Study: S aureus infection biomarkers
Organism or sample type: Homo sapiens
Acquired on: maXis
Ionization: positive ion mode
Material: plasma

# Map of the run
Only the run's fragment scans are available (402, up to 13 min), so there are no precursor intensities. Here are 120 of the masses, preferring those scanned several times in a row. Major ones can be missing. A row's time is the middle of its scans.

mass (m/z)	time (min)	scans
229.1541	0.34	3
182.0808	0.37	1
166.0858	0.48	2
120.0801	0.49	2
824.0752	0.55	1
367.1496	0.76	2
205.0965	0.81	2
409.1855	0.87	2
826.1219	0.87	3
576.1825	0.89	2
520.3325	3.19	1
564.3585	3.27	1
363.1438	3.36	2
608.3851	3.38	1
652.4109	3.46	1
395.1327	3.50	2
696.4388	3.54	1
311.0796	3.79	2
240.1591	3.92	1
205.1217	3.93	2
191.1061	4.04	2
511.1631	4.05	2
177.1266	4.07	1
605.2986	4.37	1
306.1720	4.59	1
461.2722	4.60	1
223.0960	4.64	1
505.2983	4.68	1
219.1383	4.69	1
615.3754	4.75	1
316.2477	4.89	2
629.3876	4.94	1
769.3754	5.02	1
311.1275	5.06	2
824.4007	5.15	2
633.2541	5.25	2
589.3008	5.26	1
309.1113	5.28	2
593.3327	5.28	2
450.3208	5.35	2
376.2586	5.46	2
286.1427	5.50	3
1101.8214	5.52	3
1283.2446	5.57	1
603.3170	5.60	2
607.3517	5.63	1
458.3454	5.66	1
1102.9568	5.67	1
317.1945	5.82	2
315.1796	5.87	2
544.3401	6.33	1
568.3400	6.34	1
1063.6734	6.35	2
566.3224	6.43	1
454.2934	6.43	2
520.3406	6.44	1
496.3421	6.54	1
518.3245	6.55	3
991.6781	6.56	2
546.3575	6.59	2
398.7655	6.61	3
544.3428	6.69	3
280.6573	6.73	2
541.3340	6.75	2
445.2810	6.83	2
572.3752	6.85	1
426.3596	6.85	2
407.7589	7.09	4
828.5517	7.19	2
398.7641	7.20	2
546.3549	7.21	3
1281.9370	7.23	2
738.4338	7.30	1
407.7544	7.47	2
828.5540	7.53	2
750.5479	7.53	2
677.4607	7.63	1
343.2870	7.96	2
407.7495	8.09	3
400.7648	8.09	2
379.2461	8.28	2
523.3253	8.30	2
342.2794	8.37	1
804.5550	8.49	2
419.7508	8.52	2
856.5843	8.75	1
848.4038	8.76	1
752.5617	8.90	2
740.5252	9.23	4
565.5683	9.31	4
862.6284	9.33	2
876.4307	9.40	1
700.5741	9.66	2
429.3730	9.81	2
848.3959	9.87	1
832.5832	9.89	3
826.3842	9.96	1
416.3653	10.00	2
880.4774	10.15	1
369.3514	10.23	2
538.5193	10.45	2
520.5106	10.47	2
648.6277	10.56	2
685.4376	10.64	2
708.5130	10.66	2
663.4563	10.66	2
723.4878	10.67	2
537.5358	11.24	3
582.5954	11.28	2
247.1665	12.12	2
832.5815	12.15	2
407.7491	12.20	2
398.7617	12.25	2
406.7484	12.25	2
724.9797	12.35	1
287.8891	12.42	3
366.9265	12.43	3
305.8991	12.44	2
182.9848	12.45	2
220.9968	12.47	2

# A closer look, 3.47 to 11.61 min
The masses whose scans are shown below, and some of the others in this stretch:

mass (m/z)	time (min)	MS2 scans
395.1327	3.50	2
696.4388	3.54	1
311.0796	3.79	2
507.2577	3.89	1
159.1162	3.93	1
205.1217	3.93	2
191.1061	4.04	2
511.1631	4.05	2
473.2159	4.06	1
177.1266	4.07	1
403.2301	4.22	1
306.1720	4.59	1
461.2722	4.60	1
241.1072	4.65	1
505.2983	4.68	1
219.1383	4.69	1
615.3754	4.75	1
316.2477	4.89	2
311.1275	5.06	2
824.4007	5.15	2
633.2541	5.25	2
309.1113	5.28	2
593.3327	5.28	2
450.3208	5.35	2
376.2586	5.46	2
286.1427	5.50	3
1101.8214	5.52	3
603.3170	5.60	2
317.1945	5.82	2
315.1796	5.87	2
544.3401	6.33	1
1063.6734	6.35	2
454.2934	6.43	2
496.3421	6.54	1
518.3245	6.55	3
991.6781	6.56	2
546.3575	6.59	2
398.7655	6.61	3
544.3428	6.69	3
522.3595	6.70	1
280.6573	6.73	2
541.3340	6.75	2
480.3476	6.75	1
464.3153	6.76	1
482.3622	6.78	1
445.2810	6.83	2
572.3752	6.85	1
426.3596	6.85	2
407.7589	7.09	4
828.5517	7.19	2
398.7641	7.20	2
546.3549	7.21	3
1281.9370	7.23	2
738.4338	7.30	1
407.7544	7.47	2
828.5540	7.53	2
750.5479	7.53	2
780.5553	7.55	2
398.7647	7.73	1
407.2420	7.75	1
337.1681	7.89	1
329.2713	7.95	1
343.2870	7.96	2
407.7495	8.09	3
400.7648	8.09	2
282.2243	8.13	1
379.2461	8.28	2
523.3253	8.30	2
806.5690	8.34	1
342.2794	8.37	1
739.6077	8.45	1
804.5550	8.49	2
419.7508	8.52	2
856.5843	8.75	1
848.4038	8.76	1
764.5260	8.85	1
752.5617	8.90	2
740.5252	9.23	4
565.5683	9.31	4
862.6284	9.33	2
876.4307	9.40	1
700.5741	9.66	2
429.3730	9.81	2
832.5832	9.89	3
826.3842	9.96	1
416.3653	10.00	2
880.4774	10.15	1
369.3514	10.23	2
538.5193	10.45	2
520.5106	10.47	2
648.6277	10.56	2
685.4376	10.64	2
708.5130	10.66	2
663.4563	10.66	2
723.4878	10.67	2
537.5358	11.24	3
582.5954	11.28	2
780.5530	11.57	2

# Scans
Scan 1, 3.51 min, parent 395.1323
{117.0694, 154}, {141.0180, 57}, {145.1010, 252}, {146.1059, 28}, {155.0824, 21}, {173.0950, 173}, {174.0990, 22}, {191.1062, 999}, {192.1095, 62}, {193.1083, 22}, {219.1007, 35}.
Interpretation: The ion is C19H23O9+.
Structure candidates for C19H24O10 [M+H-H2O]+, most likely first:
- 30% CC(Cc1ccc(C(C)C(=O)OC2OC(C(=O)O)C(O)C(O)C2O)cc1)C(=O)O
- 70% none of these
Peak assignments:
- 117.0694 = C9H9+
- 141.0180 = C6H5O4+
- 145.1010 = C11H13+
- 173.0950 = C12H13O+
- 191.1062 = C12H15O2+

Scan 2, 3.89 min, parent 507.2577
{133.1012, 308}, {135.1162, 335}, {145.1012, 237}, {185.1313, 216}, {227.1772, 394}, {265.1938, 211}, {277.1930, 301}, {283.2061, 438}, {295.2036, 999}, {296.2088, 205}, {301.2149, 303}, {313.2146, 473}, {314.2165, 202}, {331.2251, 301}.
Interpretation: The ion is C27H39O9+.
Structure candidates, most likely first:
- 18% Cortolone-3-glucuronide, CC12CC(OC3OC(C(=O)O)C(O)C(O)C3O)CCC1CCC1C2C(=O)CC2(C)C1CCC2(O)C(O)CO as [M+H-2H2O]+
- 11% CC12CCC(OC3OC(C(=O)O)C(O)C(O)C3O)CC1CCC1C2C(O)CC2(C)C1CCC2(O)C(=O)CO as [M+H-2H2O]+
- 6% CC12CC(=O)C3C(CCC4CC(OC5OC(C(=O)O)C(O)C(O)C5O)CCC43C)C1CCC2C(=O)CO as [M+H-H2O]+
- 4% CC12CC(=O)C3C(CCC4CC(O)CCC43C)C1CCC2C(=O)COC1OC(C(=O)O)C(O)C(O)C1O as [M+H-H2O]+
- 61% none of these
Peak assignments:
- 133.1012 = C10H13+
- 135.1162 = C10H15+
- 145.1012 = C11H13+
- 185.1313 = C14H17+
- 227.1772 = C17H23+
- 265.1938 = C20H25+
- 277.1930 = C21H25+
- 283.2061 = C20H27O+
- 295.2036 = C21H27O+
- 301.2149 = C20H29O2+
- 313.2146 = C21H29O2+ (C6H10O7 lost)
- 331.2251 = C21H31O3+ (C6H8O6 lost)

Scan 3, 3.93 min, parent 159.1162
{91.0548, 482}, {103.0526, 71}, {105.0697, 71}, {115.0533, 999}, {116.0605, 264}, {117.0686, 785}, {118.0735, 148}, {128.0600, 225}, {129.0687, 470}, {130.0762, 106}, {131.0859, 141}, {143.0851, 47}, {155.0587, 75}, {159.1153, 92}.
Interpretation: The ion is C12H15+. May be an in-source fragment.
Peak assignments:
- 91.0548 = C7H7+ (C5H8 lost)
- 105.0697 = C8H9+ (C4H6 lost)
- 115.0533 = C9H7+ (C3H8 lost)
- 117.0686 = C9H9+ (C3H6 lost)
- 129.0687 = C10H9+ (C2H6 lost)
- 131.0859 = C10H11+ (C2H4 lost)
- 143.0851 = C11H11+ (CH4 lost)
- 159.1153 = C12H15+ precursor

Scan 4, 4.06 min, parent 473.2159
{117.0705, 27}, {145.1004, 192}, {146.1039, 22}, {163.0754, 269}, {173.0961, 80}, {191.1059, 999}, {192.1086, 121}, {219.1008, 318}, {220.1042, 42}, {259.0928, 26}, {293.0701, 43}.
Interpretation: The ion is C26H33O8+. Likely class: Phenylpropanoic acids.
Peak assignments:
- 145.1004 = C11H13+
- 163.0754 = C10H11O2+
- 173.0961 = C12H13O+
- 191.1059 = C12H15O2+
- 219.1008 = C13H15O3+

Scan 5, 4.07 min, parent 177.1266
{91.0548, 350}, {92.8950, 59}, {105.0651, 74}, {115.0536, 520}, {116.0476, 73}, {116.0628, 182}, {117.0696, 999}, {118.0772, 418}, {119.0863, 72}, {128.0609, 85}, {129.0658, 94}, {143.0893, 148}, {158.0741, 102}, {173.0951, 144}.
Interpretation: The ion is C12H17O+.
Peak assignments:
- 91.0548 = C7H7+ (C5H10O lost)
- 115.0536 = C9H7+
- 117.0696 = C9H9+ (C3H8O lost)
- 119.0863 = C9H11+ (C3H6O lost)

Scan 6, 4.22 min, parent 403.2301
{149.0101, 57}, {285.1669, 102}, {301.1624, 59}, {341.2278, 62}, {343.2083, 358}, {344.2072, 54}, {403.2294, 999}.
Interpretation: Likely formula C18H36O8 ([M+Na]+, ion C18H36NaO8+).
Peak assignments:
- 341.2278 = C17H34NaO5+ (CH2O3 lost)
- 343.2083 = C16H32NaO6+ (C2H4O2 lost)
- 403.2294 = C18H36NaO8+ precursor

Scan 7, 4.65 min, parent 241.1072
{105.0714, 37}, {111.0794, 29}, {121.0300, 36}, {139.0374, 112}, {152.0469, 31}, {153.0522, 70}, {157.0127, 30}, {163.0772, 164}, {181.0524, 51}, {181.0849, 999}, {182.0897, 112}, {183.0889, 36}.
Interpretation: The ion is C12H17O5+. Another ion of the same compound would help confirm this.
Peak assignments:
- 181.0849 = C10H13O3+ (C2H4O2 lost)

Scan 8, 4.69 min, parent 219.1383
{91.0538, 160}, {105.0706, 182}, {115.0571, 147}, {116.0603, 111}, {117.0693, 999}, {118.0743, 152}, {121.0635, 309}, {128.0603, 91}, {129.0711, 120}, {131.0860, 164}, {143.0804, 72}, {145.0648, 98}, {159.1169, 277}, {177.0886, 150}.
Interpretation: The ion is C14H19O2+.
Structure candidates for C14H18O2 [M+H]+, most likely first:
- 17% methyl (2R)-2-[4-(2-methylprop-1-enyl)phenyl]propanoate, COC(=O)C(C)c1ccc(C=C(C)C)cc1
- 83% none of these
Peak assignments:
- 91.0538 = C7H7+ (C7H12O2 lost)
- 105.0706 = C8H9+ (C6H10O2 lost)
- 117.0693 = C9H9+ (C5H10O2 lost)
- 121.0635 = C8H9O+ (C6H10O lost)
- 129.0711 = C10H9+ (C4H10O2 lost)
- 131.0860 = C10H11+ (C4H8O2 lost)
- 145.0648 = C10H9O+ (C4H10O lost)
- 159.1169 = C12H15+ (C2H4O2 lost)

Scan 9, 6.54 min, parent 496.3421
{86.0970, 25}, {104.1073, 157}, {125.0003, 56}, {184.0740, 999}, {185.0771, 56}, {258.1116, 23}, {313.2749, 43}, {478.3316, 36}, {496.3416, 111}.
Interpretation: lysophosphatidylcholine; LPC 16:0; C24H50NO7P; [M+H]+.
Peak assignments:
- 104.1073 = C5H14NO+
- 125.0003 = C2H6O4P+
- 313.2749 = C19H37O3+ (C5H14NO4P lost)
- 496.3416 = C24H51NO7P+ precursor

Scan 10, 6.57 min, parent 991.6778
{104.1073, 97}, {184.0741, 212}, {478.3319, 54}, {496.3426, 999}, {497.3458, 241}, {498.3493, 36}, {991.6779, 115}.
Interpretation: Comes out with scan 9, and together they fit one molecule, C24H50NO7P, as [M+H]+ there and [2M+H]+ here. That would make the ion C48H101N2O14P2+.
Peak assignments:
- 104.1073 = C5H14NO+
- 991.6779 = C48H101N2O14P2+ precursor

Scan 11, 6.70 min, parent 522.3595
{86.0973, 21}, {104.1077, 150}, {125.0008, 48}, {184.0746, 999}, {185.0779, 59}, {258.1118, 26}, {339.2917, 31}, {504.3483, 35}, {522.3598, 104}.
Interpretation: C26H52NO7P, seen as [M+H]+: LPC 18:1. Double-bond position and branching are not determined. (lysophosphatidylcholine).
Peak assignments:
- 86.0973 = C5H12N+
- 104.1077 = C5H14NO+
- 125.0008 = C2H6O4P+
- 504.3483 = C26H51NO6P+ (H2O lost)
- 522.3598 = C26H53NO7P+ precursor

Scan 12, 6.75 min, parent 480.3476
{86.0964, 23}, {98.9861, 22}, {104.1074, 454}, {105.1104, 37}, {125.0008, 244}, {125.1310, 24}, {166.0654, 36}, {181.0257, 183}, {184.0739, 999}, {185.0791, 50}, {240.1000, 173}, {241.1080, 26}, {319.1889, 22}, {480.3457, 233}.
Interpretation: The ion is C24H51NO6P+. Likely class: Glycerophospholipids.
Peak assignments:
- 104.1074 = C5H14NO+
- 125.0008 = C2H6O4P+
- 181.0257 = C5H10O5P+
- 480.3457 = C24H51NO6P+ precursor

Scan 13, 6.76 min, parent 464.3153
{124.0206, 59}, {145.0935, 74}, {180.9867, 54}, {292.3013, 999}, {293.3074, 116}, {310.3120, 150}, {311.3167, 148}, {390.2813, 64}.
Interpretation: Lipid LPE O-18:2 (C23H46NO6P, [M+H]+), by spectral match. Double-bond position and branching are not determined.
Peak assignments:
- 292.3013 = C20H38N+ (C3H9O6P lost)
- 310.3120 = C20H40NO+ (C3H7O5P lost)

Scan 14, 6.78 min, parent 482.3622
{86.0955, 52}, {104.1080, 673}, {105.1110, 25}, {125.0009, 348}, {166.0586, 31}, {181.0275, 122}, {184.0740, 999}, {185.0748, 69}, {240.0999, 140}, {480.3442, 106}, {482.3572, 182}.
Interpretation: C24H52NO6P, [M+H]+: LPC O-16:0 or an isomer (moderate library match). Belongs to ether lysophosphatidylcholine.
Peak assignments:
- 104.1080 = C5H14NO+
- 125.0009 = C2H6O4P+
- 482.3572 = C24H53NO6P+ precursor

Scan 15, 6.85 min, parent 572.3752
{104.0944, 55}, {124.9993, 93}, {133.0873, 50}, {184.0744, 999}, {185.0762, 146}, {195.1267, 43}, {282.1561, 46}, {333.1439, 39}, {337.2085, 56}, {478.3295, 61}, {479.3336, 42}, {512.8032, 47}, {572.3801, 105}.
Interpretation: [M+H]+ of LPC 22:4, C30H54NO7P.
Peak assignments:
- 124.9993 = C2H6O4P+
- 478.3295 = C24H49NO6P+ (C6H6O lost)

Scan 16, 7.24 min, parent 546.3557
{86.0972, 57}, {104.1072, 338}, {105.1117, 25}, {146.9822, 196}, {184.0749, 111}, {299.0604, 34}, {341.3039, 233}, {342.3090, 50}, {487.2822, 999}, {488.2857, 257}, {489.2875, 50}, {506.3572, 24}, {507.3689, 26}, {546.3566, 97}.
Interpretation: Lipid LPC 18:0 (C26H54NO7P, [M+Na]+), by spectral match. Branching and the place of the chain on the backbone are not determined. Class: lysophosphatidylcholine.
Peak assignments:
- 86.0972 = C5H12N+
- 104.1072 = C5H14NO+
- 146.9822 = C2H5NaO4P+
- 341.3039 = C21H41O3+
- 487.2822 = C23H45NaO7P+ (C3H9N lost)
- 546.3566 = C26H54NNaO7P+ precursor

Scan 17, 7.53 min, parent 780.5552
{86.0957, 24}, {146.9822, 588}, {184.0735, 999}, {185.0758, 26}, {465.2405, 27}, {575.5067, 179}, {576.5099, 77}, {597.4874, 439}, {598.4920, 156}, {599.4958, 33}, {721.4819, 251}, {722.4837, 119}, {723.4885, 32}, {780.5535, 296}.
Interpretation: Best ion formula, uncertain: C42H80NNaO8P+. Likely class: Glycerophospholipids.
Peak assignments:
- 146.9822 = C2H5NaO4P+
- 721.4819 = C39H71NaO8P+ (C3H9N lost)
- 780.5535 = C42H80NNaO8P+ precursor

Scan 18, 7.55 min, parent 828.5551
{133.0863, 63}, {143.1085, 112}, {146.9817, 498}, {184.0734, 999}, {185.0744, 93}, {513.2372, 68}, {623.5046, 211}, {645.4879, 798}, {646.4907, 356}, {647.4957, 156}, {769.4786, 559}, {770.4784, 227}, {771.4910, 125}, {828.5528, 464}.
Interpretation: Best ion formula, uncertain: C46H80NNaO8P+. Likely class: Glycerophospholipids.
Peak assignments:
- 146.9817 = C2H5NaO4P+
- 513.2372 = C27H39NaO6P+
- 769.4786 = C43H71NaO8P+ (C3H9N lost)
- 770.4784 = C42H70NNaO8P+ (C4H10 lost)
- 771.4910 = C43H73NaO8P+ (C3H7N lost)
- 828.5528 = C46H80NNaO8P+ precursor

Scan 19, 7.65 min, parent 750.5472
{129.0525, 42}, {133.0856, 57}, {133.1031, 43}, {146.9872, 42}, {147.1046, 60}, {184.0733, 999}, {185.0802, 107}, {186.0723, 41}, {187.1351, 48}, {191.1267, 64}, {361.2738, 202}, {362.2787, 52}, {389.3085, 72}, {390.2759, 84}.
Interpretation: The ion is C43H77NO7P+. Likely class: Glycerophospholipids. This scan alone may not settle the call.
Peak assignments:
- 185.0802 = C9H13O4+
- 191.1267 = C9H19O4+
- 361.2738 = C23H37O3+

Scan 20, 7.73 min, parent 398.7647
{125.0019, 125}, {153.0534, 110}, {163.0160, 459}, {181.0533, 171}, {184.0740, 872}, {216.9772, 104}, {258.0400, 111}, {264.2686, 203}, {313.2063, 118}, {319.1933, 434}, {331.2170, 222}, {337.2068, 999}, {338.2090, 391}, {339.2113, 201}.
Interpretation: No annotation.

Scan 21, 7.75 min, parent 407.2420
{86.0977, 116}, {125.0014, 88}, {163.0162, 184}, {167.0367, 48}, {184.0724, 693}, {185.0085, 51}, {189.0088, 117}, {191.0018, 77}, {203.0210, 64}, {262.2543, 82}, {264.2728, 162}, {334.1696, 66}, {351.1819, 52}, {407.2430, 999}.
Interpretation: Fragments with one fitting formula: 86.0977 C5H12N+.

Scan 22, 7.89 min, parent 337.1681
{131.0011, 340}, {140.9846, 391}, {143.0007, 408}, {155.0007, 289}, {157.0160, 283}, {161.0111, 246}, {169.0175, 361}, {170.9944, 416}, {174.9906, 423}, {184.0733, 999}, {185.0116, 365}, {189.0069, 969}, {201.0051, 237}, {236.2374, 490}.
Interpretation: Likely metal adduct ion. This scan alone may not settle the call.

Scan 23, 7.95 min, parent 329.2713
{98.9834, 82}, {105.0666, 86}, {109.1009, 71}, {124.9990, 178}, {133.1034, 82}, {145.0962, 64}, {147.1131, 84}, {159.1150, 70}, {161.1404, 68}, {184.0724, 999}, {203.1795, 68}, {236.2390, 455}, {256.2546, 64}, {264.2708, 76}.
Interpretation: Fragments with one fitting formula: 109.1009 C8H13+.

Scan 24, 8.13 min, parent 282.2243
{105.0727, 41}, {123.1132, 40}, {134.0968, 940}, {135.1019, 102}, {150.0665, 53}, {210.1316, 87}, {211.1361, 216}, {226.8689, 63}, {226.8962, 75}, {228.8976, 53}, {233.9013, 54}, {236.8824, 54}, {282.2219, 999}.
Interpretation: Fragments with one fitting formula: 134.0968 C9H12N+. Tentative formulas, best first: C17H32NS+, score 0.20.

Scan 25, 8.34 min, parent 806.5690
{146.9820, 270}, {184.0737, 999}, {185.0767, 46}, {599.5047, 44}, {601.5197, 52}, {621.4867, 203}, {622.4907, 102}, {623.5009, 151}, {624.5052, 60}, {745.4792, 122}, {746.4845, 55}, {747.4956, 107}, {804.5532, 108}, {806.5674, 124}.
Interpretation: Likely formula C46H80NO8P ([M+H]+, ion C46H81NO8P+).
Peak assignments:
- 599.5047 = C39H67O4+
- 601.5197 = C39H69O4+
- 622.4907 = C37H69NO4P+ (C9H12O4 lost)
- 747.4956 = C43H72O8P+ (C3H9N lost)
- 806.5674 = C46H81NO8P+ precursor

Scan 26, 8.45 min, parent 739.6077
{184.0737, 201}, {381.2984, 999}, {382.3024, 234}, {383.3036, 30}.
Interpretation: The ion is C42H84NaO8+.

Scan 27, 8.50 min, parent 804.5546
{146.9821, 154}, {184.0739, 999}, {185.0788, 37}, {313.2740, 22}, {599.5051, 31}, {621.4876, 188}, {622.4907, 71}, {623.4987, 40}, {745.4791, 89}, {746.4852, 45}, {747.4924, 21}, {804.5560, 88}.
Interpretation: [M+H]+ of PC 38:7, C46H78NO8P.
Peak assignments:
- 745.4791 = C43H70O8P+ (C3H9N lost)
- 804.5560 = C46H79NO8P+ precursor

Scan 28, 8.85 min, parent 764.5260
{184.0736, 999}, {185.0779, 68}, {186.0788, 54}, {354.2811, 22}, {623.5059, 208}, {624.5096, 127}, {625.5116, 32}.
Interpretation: The ion is C43H75NO8P+. Likely class: Glycerophospholipids.
Peak assignments:
- 623.5059 = C41H67O4+ (C2H8NO4P lost)
- 624.5096 = C37H71NO4P+ (C6H4O4 lost)

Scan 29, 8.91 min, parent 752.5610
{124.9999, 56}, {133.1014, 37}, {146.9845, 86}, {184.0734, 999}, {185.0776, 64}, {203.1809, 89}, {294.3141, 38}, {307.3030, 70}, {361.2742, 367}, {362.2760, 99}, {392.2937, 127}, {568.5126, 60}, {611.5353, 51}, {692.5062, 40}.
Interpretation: The ion is C43H79NO7P+. Likely class: Glycerophospholipids.
Peak assignments:
- 124.9999 = C2H6O4P+
- 146.9845 = C4H4O4P+
- 203.1809 = C15H23+
- 361.2742 = C23H37O3+
- 611.5353 = C41H71O3+ (C2H8NO4P lost)
- 692.5062 = C40H71NO6P+ (C3H8O lost)

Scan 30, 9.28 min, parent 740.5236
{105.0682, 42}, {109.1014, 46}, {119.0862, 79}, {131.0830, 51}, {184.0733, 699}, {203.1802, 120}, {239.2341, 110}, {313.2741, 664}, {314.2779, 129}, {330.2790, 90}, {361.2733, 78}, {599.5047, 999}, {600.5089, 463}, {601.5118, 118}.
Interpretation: The ion is C41H75NO8P+. Likely class: Glycerophospholipids.
Peak assignments:
- 109.1014 = C8H13+
- 119.0862 = C9H11+
- 203.1802 = C15H23+
- 313.2741 = C19H37O3+
- 330.2790 = C22H36NO+
- 361.2733 = C23H37O3+
- 599.5047 = C39H67O4+ (C2H8NO4P lost)

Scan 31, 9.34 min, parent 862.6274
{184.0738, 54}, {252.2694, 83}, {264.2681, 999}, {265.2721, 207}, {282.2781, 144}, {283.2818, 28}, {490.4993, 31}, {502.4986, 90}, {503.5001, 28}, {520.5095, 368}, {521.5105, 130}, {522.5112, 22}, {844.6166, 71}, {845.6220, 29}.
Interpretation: C46H87NO13, seen as [M+H]+: Hex2Cer 18:1;O2/16:0. Double-bond positions are not determined.
Peak assignments:
- 252.2694 = C17H34N+
- 264.2681 = C18H34N+
- 282.2781 = C18H36NO+
- 490.4993 = C33H64NO+
- 502.4986 = C34H64NO+
- 520.5095 = C34H66NO2+
- 844.6166 = C46H86NO12+ (H2O lost)

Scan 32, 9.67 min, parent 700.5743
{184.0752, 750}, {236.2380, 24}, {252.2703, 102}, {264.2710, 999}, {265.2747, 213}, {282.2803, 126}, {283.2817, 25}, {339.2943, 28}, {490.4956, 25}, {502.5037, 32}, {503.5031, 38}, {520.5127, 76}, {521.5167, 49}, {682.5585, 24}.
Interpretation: The fragments point to hexosylceramide: HexCer 18:1;O2/16:0, C40H77NO8, [M+H]+. Double-bond positions are not determined.
Peak assignments:
- 252.2703 = C17H34N+
- 282.2803 = C18H36NO+
- 520.5127 = C34H66NO2+ (C6H12O6 lost)

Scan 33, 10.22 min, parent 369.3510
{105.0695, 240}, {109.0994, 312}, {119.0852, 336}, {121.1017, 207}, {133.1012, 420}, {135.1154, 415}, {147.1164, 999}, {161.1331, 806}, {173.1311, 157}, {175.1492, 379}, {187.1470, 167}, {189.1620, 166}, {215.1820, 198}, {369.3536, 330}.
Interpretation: The ion is C27H45+.
Peak assignments:
- 105.0695 = C8H9+
- 119.0852 = C9H11+
- 121.1017 = C9H13+
- 133.1012 = C10H13+
- 135.1154 = C10H15+
- 147.1164 = C11H15+
- 161.1331 = C12H17+
- 173.1311 = C13H17+ (C14H28 lost)
- 175.1492 = C13H19+ (C14H26 lost)
- 187.1470 = C14H19+ (C13H26 lost)
- 189.1620 = C14H21+ (C13H24 lost)
- 369.3536 = C27H45+ precursor

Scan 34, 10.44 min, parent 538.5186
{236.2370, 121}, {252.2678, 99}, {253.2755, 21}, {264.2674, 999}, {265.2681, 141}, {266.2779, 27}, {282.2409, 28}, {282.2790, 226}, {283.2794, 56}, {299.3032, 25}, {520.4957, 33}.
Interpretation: ceramide; Cer 18:1;O2/16:0; C34H67NO3; [M+H]+. Double-bond positions are not determined.
Peak assignments:
- 236.2370 = C16H30N+
- 252.2678 = C17H34N+
- 264.2674 = C18H34N+
- 282.2790 = C18H36NO+

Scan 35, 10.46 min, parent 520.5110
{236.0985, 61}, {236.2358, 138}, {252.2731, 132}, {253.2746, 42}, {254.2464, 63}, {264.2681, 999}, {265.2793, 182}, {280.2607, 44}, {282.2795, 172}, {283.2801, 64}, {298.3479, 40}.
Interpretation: Cer 18:1;O2/16:0, C34H67NO3, [M+H-H2O]+; ceramide by its class-specific fragments. Double-bond positions are not determined.
Peak assignments:
- 236.2358 = C16H30N+
- 254.2464 = C16H32NO+
- 264.2681 = C18H34N+
- 280.2607 = C18H34NO+
- 282.2795 = C18H36NO+
- 298.3479 = C20H44N+

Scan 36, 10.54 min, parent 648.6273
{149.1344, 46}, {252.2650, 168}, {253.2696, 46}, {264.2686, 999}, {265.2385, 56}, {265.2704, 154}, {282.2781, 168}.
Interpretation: The fragments point to ceramide: Cer 18:1;O2/24:1, C42H81NO3, [M+H]+. Double-bond positions are not determined.
Peak assignments:
- 264.2686 = C18H34N+
- 282.2781 = C18H36NO+

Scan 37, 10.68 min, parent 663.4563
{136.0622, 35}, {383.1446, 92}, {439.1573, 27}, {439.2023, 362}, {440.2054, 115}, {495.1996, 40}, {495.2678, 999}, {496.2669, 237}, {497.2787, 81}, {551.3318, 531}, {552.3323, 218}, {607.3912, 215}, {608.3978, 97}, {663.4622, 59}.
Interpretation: Putatively Tris(2,4-di-tert-butylphenyl)phosphate (C42H63O4P, [M+H]+): CC(C)(C)c1ccc(OP(=O)(Oc2ccc(C(C)(C)C)cc2C(C)(C)C)Oc2ccc(C(C)(C)C)cc2C(C)(C)C)c(C(C)(C)C)c1 No standard was run, so an isomer is possible.
Peak assignments:
- 439.2023 = C26H32O4P+
- 495.2678 = C30H40O4P+ (C12H24 lost)
- 497.2787 = C30H42O4P+ (C12H22 lost)
- 551.3318 = C34H48O4P+ (C8H16 lost)
- 607.3912 = C38H56O4P+ (C4H8 lost)

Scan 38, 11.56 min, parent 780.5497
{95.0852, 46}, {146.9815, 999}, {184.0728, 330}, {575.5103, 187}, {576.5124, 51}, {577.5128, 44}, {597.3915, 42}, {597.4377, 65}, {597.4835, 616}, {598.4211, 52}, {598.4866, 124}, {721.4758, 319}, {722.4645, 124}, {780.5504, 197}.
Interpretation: Likely formula C42H80NO8P ([M+Na]+, ion C42H80NNaO8P+).
Peak assignments:
- 95.0852 = C7H11+
- 146.9815 = C2H5NaO4P+
- 721.4758 = C39H71NaO8P+ (C3H9N lost)
- 780.5504 = C42H80NNaO8P+ precursor

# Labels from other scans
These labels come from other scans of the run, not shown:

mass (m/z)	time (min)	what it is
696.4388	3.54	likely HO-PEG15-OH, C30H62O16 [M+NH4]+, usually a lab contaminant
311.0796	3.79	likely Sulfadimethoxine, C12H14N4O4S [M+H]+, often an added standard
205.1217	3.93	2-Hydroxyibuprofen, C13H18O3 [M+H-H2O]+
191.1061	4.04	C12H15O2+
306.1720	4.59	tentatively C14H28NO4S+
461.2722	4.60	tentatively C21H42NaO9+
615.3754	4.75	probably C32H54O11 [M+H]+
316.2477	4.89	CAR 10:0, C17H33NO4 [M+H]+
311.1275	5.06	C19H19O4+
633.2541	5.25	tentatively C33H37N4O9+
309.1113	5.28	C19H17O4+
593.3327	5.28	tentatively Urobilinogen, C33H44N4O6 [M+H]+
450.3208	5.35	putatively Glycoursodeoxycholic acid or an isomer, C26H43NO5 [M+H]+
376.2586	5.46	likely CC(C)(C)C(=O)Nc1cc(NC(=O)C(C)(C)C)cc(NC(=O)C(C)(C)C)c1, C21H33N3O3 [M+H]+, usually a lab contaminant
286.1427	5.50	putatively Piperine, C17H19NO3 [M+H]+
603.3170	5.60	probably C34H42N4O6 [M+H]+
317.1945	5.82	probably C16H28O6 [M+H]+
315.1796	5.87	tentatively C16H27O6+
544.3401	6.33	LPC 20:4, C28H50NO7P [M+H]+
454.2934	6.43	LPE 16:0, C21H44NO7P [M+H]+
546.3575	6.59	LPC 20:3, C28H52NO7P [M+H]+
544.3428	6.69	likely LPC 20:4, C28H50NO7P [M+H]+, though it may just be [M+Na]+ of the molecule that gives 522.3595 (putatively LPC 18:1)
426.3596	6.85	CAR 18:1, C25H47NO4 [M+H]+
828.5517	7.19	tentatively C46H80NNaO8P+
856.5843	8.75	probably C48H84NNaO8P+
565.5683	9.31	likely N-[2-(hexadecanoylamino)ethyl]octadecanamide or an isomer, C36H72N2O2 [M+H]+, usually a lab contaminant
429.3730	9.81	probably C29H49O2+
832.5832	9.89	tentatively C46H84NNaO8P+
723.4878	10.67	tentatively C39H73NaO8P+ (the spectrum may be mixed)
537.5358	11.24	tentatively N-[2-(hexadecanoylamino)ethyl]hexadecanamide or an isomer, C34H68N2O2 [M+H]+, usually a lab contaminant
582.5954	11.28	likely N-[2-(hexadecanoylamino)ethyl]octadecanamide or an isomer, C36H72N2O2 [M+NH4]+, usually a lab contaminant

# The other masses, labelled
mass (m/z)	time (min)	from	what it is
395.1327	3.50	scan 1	C19H23O9+
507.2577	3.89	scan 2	C27H39O9+
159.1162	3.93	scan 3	C12H15+
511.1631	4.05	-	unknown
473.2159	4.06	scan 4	C26H33O8+
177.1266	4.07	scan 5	C12H17O+
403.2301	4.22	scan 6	probably C18H36O8 [M+Na]+
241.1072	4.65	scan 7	probably C12H17O5+
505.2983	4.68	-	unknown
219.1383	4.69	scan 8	C14H19O2+
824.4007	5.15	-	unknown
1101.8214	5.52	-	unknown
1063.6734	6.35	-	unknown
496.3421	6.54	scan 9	LPC 16:0, C24H50NO7P [M+H]+
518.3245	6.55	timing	probably [M+Na]+ of the molecule that gives 496.3421 (LPC 16:0)
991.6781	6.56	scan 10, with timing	probably [2M+H]+ of the molecule that gives 496.3421 (LPC 16:0)
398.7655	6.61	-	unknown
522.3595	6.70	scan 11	putatively LPC 18:1, C26H52NO7P [M+H]+
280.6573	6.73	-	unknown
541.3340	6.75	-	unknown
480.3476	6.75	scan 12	C24H51NO6P+
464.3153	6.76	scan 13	putatively LPE O-18:2, C23H46NO6P [M+H]+
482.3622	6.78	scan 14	tentatively LPC O-16:0 or an isomer, C24H52NO6P [M+H]+
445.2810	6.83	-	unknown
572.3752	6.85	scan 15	LPC 22:4, C30H54NO7P [M+H]+
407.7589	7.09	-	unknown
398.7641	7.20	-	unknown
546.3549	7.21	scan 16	putatively LPC 18:0, C26H54NO7P [M+Na]+
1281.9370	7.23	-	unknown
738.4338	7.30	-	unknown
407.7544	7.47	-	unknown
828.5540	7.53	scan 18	tentatively C46H80NNaO8P+
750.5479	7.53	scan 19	probably C43H77NO7P+
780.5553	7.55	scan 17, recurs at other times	tentatively C42H80NNaO8P+ (perhaps background, or a peak's tail)
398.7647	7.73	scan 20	unknown
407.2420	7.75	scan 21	unknown
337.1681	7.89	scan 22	probably a metal adduct ion
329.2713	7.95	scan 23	unknown
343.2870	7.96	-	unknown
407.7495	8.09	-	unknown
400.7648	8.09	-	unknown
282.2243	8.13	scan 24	unknown
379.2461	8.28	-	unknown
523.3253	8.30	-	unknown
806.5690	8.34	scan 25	probably C46H80NO8P [M+H]+
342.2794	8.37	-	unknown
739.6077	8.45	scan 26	C42H84NaO8+
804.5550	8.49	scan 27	PC 38:7, C46H78NO8P [M+H]+
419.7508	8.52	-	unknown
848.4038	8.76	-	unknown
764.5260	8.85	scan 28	C43H75NO8P+
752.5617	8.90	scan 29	C43H79NO7P+
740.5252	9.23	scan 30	C41H75NO8P+
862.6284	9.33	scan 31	putatively Hex2Cer 18:1;O2/16:0, C46H87NO13 [M+H]+
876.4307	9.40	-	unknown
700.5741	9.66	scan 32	HexCer 18:1;O2/16:0, C40H77NO8 [M+H]+
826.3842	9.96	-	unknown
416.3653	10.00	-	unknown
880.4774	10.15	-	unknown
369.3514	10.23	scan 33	C27H45+
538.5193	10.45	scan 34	Cer 18:1;O2/16:0, C34H67NO3 [M+H]+
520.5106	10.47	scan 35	Cer 18:1;O2/16:0, C34H67NO3 [M+H-H2O]+
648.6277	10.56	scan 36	Cer 18:1;O2/24:1, C42H81NO3 [M+H]+
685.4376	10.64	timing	probably [M+Na]+ of the molecule that gives 663.4563 (putatively Tris(2,4-di-tert-butylphenyl)phosphate), usually a lab contaminant
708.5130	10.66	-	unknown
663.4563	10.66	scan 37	putatively Tris(2,4-di-tert-butylphenyl)phosphate, C42H63O4P [M+H]+, usually a lab contaminant
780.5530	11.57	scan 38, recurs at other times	probably C42H80NO8P [M+Na]+ (perhaps background, or a peak's tail)

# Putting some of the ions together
- At 6.54 min, 3 masses probably come from one molecule, LPC 16:0 (C24H50NO7P): 496.3421 [M+H]+, 518.3245 [M+Na]+ and 991.6781 [2M+H]+.
- At 10.66 min, 2 masses probably come from one molecule, putatively Tris(2,4-di-tert-butylphenyl)phosphate (C42H63O4P), usually a lab contaminant: 663.4563 [M+H]+ and 685.4376 [M+Na]+.